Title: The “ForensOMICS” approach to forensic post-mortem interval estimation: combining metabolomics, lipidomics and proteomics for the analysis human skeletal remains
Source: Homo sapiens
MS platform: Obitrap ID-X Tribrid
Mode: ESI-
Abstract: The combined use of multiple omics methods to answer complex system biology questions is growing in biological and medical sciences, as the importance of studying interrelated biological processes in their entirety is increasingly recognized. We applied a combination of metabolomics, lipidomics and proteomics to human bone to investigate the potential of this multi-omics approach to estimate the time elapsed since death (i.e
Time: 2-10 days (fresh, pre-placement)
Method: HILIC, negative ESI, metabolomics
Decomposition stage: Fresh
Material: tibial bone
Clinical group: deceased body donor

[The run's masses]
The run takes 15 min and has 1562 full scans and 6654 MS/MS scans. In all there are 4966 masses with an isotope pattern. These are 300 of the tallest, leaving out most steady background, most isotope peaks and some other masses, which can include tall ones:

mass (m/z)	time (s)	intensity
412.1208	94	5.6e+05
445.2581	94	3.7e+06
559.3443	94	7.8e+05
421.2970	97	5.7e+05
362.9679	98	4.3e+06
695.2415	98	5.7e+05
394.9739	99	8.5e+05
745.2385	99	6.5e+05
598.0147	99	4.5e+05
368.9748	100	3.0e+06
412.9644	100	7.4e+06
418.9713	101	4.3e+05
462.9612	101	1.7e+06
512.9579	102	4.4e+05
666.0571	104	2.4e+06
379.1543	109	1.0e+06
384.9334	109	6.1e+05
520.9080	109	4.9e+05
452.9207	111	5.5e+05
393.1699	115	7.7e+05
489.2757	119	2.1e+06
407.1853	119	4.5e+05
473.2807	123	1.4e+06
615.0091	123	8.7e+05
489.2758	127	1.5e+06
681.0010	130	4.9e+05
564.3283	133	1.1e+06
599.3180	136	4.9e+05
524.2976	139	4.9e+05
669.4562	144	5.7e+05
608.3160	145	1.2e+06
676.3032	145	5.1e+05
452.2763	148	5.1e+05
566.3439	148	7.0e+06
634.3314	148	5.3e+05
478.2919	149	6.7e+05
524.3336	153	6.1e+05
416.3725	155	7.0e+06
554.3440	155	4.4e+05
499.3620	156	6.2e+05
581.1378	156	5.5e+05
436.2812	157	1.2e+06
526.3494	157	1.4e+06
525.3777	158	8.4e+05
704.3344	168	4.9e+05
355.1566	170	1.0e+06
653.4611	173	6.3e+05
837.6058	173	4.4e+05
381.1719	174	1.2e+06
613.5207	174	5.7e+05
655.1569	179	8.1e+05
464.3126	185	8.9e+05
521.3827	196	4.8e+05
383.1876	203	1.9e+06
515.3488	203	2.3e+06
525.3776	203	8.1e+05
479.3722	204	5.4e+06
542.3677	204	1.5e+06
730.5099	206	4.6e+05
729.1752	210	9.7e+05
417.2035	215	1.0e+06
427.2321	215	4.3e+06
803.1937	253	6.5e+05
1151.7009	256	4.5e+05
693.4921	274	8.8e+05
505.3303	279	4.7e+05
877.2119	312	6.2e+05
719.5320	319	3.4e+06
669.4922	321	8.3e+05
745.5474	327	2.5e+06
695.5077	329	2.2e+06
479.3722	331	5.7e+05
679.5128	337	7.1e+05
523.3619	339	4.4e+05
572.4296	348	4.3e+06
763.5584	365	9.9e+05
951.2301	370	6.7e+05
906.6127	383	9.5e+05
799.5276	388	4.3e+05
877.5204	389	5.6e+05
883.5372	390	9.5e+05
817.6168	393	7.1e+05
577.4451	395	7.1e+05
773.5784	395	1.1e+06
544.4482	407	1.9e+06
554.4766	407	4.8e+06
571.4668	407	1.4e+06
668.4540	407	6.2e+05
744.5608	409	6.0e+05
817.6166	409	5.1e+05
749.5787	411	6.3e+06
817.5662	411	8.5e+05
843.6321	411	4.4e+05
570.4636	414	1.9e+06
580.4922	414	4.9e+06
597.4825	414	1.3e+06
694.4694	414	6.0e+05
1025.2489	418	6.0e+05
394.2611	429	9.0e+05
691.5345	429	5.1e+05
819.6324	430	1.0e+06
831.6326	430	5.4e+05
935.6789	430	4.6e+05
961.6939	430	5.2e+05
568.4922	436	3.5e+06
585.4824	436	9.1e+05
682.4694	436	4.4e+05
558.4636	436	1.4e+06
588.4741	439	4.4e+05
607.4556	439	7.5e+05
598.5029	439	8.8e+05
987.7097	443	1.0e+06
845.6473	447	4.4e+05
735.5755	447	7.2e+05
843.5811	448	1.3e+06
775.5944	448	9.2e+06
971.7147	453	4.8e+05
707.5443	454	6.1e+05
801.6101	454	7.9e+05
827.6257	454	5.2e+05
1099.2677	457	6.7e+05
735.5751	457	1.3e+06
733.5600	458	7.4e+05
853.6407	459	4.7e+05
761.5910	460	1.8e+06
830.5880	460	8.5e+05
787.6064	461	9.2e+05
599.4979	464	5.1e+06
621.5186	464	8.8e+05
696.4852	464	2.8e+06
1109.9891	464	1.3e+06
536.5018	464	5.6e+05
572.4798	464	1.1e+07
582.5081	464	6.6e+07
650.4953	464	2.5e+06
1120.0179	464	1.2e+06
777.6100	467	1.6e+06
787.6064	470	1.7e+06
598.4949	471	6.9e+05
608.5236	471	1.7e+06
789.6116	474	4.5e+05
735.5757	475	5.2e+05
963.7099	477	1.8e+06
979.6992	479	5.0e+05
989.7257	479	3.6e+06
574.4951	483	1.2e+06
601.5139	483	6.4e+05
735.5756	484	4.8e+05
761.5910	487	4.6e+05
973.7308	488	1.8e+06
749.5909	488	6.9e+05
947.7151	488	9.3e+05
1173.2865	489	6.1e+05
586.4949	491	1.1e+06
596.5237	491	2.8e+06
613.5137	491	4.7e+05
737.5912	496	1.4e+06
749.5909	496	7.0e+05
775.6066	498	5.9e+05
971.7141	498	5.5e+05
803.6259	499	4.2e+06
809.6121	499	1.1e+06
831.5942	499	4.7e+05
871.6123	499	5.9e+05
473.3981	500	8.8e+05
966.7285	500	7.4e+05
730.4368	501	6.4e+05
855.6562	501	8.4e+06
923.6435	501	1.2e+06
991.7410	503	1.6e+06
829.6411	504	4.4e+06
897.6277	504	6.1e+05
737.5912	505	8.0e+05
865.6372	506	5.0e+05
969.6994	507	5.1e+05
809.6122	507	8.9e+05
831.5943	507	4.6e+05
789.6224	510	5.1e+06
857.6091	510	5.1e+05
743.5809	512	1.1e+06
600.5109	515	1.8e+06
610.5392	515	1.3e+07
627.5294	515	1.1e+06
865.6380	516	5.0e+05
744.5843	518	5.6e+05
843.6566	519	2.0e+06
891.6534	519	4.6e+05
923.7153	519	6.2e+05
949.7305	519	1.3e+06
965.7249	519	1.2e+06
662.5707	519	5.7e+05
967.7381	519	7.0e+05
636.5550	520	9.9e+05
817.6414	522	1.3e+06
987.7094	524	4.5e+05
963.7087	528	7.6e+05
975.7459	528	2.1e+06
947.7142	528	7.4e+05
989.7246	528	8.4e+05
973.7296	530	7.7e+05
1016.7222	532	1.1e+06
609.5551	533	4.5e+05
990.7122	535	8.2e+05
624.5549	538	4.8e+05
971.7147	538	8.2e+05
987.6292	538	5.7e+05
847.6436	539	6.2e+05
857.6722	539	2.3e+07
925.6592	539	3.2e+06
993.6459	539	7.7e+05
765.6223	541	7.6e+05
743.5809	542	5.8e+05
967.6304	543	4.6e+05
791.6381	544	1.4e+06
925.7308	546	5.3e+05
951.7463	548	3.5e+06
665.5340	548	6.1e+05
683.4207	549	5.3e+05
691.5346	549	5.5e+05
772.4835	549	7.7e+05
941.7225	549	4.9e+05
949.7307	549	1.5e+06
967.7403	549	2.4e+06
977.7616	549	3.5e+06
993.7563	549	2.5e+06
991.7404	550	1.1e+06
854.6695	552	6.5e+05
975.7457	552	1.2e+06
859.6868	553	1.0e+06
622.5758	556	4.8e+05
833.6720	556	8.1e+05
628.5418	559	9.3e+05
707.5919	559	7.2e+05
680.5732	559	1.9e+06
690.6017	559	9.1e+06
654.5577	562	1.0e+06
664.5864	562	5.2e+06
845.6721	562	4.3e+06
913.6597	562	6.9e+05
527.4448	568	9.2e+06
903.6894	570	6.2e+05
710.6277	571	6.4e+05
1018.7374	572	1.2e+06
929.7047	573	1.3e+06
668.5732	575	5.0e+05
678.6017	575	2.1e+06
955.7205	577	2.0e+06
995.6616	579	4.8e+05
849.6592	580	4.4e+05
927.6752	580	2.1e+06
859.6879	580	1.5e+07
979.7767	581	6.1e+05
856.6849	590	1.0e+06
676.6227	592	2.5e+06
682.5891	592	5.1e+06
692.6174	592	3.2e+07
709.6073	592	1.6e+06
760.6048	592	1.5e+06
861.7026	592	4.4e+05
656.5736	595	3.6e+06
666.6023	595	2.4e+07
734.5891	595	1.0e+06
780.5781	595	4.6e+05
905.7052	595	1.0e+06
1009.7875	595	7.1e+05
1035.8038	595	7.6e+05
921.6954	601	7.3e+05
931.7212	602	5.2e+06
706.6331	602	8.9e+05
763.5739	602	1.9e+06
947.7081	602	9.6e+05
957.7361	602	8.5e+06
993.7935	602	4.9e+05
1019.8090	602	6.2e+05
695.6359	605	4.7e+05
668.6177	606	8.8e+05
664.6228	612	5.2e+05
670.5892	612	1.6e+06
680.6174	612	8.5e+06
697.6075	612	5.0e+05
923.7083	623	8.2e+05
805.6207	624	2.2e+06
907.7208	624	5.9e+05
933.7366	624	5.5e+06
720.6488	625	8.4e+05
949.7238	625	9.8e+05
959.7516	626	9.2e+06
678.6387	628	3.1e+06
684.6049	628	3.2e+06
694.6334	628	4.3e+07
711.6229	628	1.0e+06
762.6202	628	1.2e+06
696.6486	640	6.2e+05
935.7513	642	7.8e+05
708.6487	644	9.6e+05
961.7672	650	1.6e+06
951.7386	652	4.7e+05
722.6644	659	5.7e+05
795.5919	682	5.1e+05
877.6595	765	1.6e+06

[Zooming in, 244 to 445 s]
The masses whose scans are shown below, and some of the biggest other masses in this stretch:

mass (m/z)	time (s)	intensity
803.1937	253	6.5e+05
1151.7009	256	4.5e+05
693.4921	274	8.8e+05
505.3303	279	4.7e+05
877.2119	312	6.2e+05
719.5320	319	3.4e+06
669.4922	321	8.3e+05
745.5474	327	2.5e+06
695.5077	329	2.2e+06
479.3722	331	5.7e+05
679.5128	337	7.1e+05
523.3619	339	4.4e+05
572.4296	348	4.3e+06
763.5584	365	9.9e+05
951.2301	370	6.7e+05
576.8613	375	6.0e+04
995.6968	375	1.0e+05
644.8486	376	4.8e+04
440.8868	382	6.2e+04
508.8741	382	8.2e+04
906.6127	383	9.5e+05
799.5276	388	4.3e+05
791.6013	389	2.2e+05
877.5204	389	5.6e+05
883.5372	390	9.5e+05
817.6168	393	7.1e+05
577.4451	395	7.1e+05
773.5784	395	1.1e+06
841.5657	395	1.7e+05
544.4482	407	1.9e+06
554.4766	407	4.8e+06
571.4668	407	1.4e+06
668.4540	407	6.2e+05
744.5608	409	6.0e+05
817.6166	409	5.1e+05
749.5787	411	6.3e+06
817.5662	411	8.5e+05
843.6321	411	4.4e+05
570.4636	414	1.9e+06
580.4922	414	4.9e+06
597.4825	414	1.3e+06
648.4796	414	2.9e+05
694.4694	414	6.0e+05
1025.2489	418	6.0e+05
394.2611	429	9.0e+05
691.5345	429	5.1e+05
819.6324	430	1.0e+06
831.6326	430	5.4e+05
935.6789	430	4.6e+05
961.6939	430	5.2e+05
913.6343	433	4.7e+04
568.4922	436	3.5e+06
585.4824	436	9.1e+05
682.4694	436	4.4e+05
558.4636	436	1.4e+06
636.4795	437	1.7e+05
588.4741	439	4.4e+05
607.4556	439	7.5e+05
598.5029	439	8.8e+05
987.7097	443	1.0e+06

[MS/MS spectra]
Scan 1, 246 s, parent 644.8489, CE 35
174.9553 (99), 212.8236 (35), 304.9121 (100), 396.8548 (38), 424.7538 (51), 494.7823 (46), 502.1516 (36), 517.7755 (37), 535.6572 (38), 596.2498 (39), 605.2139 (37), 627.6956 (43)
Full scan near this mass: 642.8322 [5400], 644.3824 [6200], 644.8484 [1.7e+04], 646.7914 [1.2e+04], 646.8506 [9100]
Likely inorganic or metal-containing ion. Estimated probability 0.65.

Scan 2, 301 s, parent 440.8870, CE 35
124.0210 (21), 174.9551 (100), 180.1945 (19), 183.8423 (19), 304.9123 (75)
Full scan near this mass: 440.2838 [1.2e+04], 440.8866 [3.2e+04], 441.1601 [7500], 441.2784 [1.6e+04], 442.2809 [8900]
Likely inorganic or metal-containing ion. Estimated probability 0.65. The spectrum may be mixed.

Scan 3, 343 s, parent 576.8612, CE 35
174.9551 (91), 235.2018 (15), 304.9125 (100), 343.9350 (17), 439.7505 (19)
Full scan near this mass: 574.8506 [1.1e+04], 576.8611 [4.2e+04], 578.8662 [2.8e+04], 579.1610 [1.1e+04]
Likely inorganic or metal-containing ion. Estimated probability 0.65.

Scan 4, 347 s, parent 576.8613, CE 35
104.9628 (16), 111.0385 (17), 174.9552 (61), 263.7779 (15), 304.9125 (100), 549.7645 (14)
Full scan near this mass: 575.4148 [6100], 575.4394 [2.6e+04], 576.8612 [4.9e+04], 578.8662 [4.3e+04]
Likely inorganic or metal-containing ion. This scan alone may not settle the call. Estimated probability 0.78.

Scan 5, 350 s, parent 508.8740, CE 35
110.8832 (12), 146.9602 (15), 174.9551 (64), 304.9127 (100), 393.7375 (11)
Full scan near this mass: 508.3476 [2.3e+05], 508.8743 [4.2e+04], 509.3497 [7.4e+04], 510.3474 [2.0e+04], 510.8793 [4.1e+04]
Likely inorganic or metal-containing ion. Estimated probability 0.80. The spectrum may be mixed.

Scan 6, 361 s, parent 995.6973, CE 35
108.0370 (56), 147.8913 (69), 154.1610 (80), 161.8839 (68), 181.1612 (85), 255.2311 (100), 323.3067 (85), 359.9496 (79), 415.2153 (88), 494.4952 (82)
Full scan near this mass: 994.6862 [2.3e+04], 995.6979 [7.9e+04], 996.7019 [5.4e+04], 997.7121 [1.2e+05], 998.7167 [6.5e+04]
Ion formula probably C56H100O12P-. This scan alone may not settle the call.

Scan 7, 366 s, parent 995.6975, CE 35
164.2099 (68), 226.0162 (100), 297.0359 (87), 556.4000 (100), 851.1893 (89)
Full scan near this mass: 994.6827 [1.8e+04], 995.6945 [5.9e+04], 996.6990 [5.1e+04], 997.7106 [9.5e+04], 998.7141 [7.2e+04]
Probably PI O-47:5, C56H101O12P, as [M-H]-. Estimated probability 0.72.

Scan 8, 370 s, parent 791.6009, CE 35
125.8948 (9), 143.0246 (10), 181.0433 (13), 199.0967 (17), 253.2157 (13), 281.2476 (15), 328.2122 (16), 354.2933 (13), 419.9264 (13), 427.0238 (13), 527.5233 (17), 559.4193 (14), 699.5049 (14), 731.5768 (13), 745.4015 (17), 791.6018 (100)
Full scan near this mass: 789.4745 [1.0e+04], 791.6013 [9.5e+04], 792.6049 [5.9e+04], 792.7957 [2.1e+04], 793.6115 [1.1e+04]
Ion formula probably C47H83O9-. This scan alone may not settle the call.

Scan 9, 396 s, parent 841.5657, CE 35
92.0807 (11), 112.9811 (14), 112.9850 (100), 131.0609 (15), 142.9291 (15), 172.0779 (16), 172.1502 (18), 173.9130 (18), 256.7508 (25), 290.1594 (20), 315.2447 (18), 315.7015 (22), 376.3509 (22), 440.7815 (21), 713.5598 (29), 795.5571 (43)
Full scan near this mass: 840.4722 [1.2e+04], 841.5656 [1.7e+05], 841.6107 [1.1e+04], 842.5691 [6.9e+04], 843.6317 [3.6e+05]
Ion formula C43H83N2NaO10P-; adduct and structure open. Another ion of the same compound would help confirm this. Estimated probability 0.96.
Annotated peaks: m/z 795.5571 C42H81N2NaO8P- (CH2O2 lost); m/z 376.3509 C23H47NNaO-; m/z 112.9850 C2H2NaO4-

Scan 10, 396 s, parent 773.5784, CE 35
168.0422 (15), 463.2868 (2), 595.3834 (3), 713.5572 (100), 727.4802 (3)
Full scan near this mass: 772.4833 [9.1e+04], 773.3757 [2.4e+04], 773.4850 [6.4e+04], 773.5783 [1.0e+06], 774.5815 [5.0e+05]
Lipid: SM 36:2;O2 (C41H81N2O6P, [M+HCOO]-).
Annotated peaks: m/z 713.5572 C40H78N2O6P- (C2H4O2 lost); m/z 168.0422 C4H11NO4P-

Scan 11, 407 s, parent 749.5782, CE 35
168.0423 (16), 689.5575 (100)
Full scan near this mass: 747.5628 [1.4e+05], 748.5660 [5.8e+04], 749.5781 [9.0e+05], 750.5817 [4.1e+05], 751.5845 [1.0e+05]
Probably SM 34:0;O2, C39H81N2O6P, as [M+HCOO]-. Estimated probability 0.74.
Annotated peaks: m/z 689.5575 C38H78N2O6P- (C2H4O2 lost); m/z 168.0423 C4H11NO4P-

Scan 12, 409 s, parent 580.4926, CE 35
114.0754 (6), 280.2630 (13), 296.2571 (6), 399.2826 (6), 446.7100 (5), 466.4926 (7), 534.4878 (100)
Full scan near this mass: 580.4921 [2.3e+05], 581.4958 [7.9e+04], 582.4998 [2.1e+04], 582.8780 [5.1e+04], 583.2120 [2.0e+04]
Ion formula C35H66NO5-; adduct and structure open. Estimated probability 1.00.
Annotated peaks: m/z 534.4878 C34H64NO3- (CH2O2 lost); m/z 296.2571 C18H34NO2-; m/z 280.2630 C18H34NO-

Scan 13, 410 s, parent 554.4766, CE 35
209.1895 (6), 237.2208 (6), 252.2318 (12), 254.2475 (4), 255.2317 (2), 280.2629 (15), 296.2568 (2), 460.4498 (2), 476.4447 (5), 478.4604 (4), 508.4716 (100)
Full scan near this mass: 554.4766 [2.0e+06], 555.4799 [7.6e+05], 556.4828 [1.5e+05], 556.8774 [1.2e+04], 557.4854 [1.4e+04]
Ion formula C33H64NO5-; adduct and structure open. Estimated probability 1.00.
Annotated peaks: m/z 508.4716 C32H62NO3- (CH2O2 lost); m/z 476.4447 C31H58NO2- (C2H6O3 lost); m/z 280.2629 C18H34NO-; m/z 252.2318 C16H30NO-; m/z 237.2208 C16H29O-; m/z 209.1895 C14H25O-

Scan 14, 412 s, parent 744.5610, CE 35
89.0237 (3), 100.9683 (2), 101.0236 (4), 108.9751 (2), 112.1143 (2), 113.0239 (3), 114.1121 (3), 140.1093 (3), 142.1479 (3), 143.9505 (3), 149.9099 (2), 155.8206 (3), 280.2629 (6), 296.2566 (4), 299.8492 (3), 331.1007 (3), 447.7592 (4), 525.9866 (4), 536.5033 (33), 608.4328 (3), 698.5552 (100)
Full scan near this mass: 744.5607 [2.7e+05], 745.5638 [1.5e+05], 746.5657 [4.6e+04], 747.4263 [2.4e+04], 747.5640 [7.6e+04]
Ion formula C41H78NO10-; adduct and structure open. Estimated probability 0.99. Likely class: Sphingolipids.
Annotated peaks: m/z 698.5552 C40H76NO8- (CH2O2 lost); m/z 536.5033 C34H66NO3-; m/z 296.2566 C18H34NO2-; m/z 280.2629 C18H34NO-

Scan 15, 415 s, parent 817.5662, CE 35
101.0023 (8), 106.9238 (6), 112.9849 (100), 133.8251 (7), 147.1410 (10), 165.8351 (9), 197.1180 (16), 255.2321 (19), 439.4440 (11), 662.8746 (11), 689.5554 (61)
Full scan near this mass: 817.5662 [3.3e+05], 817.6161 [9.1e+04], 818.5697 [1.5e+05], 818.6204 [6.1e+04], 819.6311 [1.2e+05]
Elutes with scan 11, and together they fit one molecule, C39H81N2O6P, as [M+HCOO]- there and [M+HCOO+HCOONa]- here. So this ion is probably C41H83N2NaO10P-.
Annotated peaks: m/z 255.2321 C16H31O2-; m/z 112.9849 C2H2NaO4-

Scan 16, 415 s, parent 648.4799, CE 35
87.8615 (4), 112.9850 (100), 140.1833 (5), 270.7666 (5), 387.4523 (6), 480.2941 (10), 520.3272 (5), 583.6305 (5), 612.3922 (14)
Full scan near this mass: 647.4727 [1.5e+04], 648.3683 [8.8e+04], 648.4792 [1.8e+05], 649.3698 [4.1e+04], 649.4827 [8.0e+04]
Appears at about the same time as scan 12, and together they fit one molecule, C34H65NO3, as [M+HCOO]- there and [M+HCOO+HCOONa]- here. So this ion is probably C36H67NNaO7-.
Annotated peaks: m/z 520.3272 C27H47NNaO7-; m/z 480.2941 C24H43NNaO7-; m/z 112.9850 C2H2NaO4-

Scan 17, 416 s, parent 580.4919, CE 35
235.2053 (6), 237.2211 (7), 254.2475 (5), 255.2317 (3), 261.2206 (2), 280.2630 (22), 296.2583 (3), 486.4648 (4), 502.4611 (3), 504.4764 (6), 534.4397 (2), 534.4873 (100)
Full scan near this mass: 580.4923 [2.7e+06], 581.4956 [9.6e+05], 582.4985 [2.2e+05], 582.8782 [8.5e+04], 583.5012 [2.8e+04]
Ion formula C35H66NO5-; adduct and structure open. Estimated probability 1.00. Likely class: Fatty Acyls.
Annotated peaks: m/z 534.4873 C34H64NO3- (CH2O2 lost); m/z 504.4764 C33H62NO2- (C2H4O3 lost); m/z 280.2630 C18H34NO-; m/z 254.2475 C16H32NO-; m/z 237.2211 C16H29O-; m/z 235.2053 C16H27O-

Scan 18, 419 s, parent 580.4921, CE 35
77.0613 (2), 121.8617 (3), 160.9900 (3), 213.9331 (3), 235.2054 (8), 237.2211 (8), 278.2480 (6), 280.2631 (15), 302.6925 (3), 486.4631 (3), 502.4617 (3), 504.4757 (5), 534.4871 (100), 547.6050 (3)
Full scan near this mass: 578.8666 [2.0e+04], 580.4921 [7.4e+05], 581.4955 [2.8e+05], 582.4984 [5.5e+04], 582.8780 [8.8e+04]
Ion formula C35H66NO5-; adduct and structure open. Estimated probability 1.00.
Annotated peaks: m/z 534.4871 C34H64NO3- (CH2O2 lost); m/z 504.4757 C33H62NO2- (C2H4O3 lost); m/z 280.2631 C18H34NO-; m/z 278.2480 C18H32NO-; m/z 237.2211 C16H29O-; m/z 235.2054 C16H27O-

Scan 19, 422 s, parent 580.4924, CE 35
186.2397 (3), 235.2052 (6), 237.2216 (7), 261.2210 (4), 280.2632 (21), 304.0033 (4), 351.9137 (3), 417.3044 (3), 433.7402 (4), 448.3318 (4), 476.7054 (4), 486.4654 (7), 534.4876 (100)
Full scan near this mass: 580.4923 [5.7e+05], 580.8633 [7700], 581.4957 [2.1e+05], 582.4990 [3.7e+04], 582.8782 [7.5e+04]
Ion formula C35H66NO5-; adduct and structure open. Estimated probability 1.00.
Annotated peaks: m/z 534.4876 C34H64NO3- (CH2O2 lost); m/z 486.4654 C33H60NO- (C2H6O4 lost); m/z 280.2632 C18H34NO-; m/z 261.2210 C18H29O-; m/z 237.2216 C16H29O-; m/z 235.2052 C16H27O-

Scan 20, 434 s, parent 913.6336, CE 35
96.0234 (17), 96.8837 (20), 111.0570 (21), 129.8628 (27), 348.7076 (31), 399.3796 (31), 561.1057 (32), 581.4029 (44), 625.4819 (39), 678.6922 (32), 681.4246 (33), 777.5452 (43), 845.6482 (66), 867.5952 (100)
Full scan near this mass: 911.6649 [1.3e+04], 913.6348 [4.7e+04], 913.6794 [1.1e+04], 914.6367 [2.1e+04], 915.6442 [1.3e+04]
Mass differences fit C2H6O to 867.5952. No confident formula. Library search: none.

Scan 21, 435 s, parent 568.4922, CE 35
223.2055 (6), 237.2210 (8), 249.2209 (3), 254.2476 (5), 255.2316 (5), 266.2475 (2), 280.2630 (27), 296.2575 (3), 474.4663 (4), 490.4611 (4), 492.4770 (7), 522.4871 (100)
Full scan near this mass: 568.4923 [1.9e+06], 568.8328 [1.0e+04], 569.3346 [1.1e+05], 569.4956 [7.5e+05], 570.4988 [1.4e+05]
Ion formula C34H66NO5-; adduct and structure open. Estimated probability 1.00.
Annotated peaks: m/z 522.4871 C33H64NO3- (CH2O2 lost); m/z 492.4770 C32H62NO2- (C2H4O3 lost); m/z 490.4611 C32H60NO2- (C2H6O3 lost); m/z 474.4663 C32H60NO- (C2H6O4 lost); m/z 280.2630 C18H34NO-; m/z 255.2316 C16H31O2-; m/z 254.2476 C16H32NO-; m/z 237.2210 C16H29O-; m/z 223.2055 C15H27O-

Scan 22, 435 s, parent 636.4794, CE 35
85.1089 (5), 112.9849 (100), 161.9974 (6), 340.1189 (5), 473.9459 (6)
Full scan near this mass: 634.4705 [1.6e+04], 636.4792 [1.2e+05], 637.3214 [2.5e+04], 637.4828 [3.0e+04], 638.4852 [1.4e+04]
Elutes with scan 21, and together they fit one molecule, C33H65NO3, as [M+HCOO]- there and [M+HCOO+HCOONa]- here. The ion is then C35H67NNaO7-.
Annotated peaks: m/z 112.9849 C2H2NaO4-

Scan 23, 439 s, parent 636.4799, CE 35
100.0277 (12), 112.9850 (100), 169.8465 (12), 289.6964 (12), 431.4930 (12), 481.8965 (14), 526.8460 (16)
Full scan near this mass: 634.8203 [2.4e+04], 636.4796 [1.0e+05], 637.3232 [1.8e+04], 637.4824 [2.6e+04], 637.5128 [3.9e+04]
Elutes with scan 21, and together they fit one molecule, C33H65NO3, as [M+HCOO]- there and [M+HCOO+HCOONa]- here. So this ion is probably C35H67NNaO7-.
Annotated peaks: m/z 112.9850 C2H2NaO4-

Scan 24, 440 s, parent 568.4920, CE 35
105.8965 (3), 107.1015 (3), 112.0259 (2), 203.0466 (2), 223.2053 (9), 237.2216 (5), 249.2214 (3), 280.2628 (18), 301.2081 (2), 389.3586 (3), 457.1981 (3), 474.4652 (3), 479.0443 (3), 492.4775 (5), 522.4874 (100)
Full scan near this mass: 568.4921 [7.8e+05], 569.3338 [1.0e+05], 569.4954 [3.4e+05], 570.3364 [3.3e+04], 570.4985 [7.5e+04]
Ion formula C34H66NO5-; adduct and structure open. Estimated probability 1.00.
Annotated peaks: m/z 522.4874 C33H64NO3- (CH2O2 lost); m/z 492.4775 C32H62NO2- (C2H4O3 lost); m/z 280.2628 C18H34NO-; m/z 237.2216 C16H29O-; m/z 223.2053 C15H27O-

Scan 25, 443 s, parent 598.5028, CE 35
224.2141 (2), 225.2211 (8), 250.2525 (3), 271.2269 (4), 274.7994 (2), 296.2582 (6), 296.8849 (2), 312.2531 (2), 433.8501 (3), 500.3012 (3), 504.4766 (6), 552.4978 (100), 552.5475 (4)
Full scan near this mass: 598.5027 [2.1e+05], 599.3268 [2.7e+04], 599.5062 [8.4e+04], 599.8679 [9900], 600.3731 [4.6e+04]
Ion formula C35H68NO6-; adduct and structure open. Estimated probability 1.00.
Annotated peaks: m/z 552.4978 C34H66NO4- (CH2O2 lost); m/z 504.4766 C33H62NO2- (C2H6O4 lost); m/z 296.2582 C18H34NO2-; m/z 271.2269 C16H31O3-; m/z 225.2211 C15H29O-

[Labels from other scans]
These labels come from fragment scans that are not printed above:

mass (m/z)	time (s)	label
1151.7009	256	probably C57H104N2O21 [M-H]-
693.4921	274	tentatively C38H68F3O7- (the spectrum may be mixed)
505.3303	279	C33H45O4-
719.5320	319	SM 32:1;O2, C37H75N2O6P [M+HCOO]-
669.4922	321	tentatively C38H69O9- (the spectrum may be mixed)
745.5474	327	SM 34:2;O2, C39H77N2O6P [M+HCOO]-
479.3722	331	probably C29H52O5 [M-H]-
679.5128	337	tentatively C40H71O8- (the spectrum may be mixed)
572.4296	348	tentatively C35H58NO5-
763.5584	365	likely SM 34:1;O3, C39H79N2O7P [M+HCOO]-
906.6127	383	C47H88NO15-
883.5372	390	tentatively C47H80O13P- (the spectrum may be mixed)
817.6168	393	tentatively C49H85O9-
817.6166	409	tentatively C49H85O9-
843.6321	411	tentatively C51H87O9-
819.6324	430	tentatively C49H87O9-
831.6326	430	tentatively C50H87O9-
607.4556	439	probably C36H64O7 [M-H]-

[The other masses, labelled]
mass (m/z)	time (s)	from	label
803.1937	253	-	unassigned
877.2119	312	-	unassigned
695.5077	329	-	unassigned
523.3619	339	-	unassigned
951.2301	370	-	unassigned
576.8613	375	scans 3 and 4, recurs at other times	probably an inorganic or metal-containing ion (perhaps background, or a peak's tail)
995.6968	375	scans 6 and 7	likely PI O-47:5, C56H101O12P [M-H]-
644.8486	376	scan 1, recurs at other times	probably an inorganic or metal-containing ion (perhaps background, or a peak's tail)
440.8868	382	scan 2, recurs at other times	probably an inorganic or metal-containing ion (perhaps background, or a peak's tail)
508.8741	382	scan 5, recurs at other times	probably an inorganic or metal-containing ion (perhaps background, or a peak's tail)
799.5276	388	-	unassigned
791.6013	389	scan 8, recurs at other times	tentatively C47H83O9- (perhaps background, or a peak's tail)
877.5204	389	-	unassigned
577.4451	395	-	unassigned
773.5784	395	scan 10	SM 36:2;O2, C41H81N2O6P [M+HCOO]-
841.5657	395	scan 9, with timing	probably [M+HCOO+HCOONa]- of the molecule that gives 773.5784 (SM 36:2;O2)
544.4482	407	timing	probably [M+Cl]- of the molecule that gives 554.4766 (C32H63NO3)
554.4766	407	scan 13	C33H64NO5-, which with 544.4482 and 571.4668 fits [M+HCOO]- of C32H63NO3
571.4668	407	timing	probably [M+NO3]- of the molecule that gives 554.4766 (C32H63NO3)
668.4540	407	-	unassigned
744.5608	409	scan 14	C41H78NO10-
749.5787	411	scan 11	likely SM 34:0;O2, C39H81N2O6P [M+HCOO]-
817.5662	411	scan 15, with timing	probably [M+HCOO+HCOONa]- of the molecule that gives 749.5787 (likely SM 34:0;O2)
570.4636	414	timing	probably [M+Cl]- of the molecule that gives 580.4922 (C34H65NO3)
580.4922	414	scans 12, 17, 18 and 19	C35H66NO5-, which with 570.4636, 597.4825 and 648.4796 fits [M+HCOO]- of C34H65NO3
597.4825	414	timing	probably [M+NO3]- of the molecule that gives 580.4922 (C34H65NO3)
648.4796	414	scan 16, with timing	probably [M+HCOO+HCOONa]- of the molecule that gives 580.4922 (C34H65NO3)
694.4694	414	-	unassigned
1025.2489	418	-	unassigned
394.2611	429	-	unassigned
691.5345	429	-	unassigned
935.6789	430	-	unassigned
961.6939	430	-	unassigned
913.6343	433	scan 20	unassigned
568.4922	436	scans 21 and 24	C34H66NO5-, which with 558.4636, 585.4824 and 636.4795 fits [M+HCOO]- of C33H65NO3
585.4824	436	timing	probably [M+NO3]- of the molecule that gives 568.4922 (C33H65NO3)
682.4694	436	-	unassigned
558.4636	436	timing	probably [M+Cl]- of the molecule that gives 568.4922 (C33H65NO3)
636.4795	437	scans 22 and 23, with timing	probably [M+HCOO+HCOONa]- of the molecule that gives 568.4922 (C33H65NO3)
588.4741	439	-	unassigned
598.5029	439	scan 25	C35H68NO6-
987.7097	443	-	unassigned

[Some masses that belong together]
- At 395 s, 2 masses probably come from one molecule, SM 36:2;O2 (C41H81N2O6P): 773.5784 [M+HCOO]- and 841.5657 [M+HCOO+HCOONa]-.
- At 407 s, 3 masses probably come from one molecule, C32H63NO3: 554.4766 [M+HCOO]-, 544.4482 [M+Cl]- and 571.4668 [M+NO3]-.
- At 411 s, 2 masses probably come from one molecule, likely SM 34:0;O2 (C39H81N2O6P): 749.5787 [M+HCOO]- and 817.5662 [M+HCOO+HCOONa]-.
- At 414 s, 4 masses probably come from one molecule, C34H65NO3: 580.4922 [M+HCOO]-, 570.4636 [M+Cl]-, 597.4825 [M+NO3]- and 648.4796 [M+HCOO+HCOONa]-.
- At 436 s, 4 masses probably come from one molecule, C33H65NO3: 568.4922 [M+HCOO]-, 558.4636 [M+Cl]-, 585.4824 [M+NO3]- and 636.4795 [M+HCOO+HCOONa]-.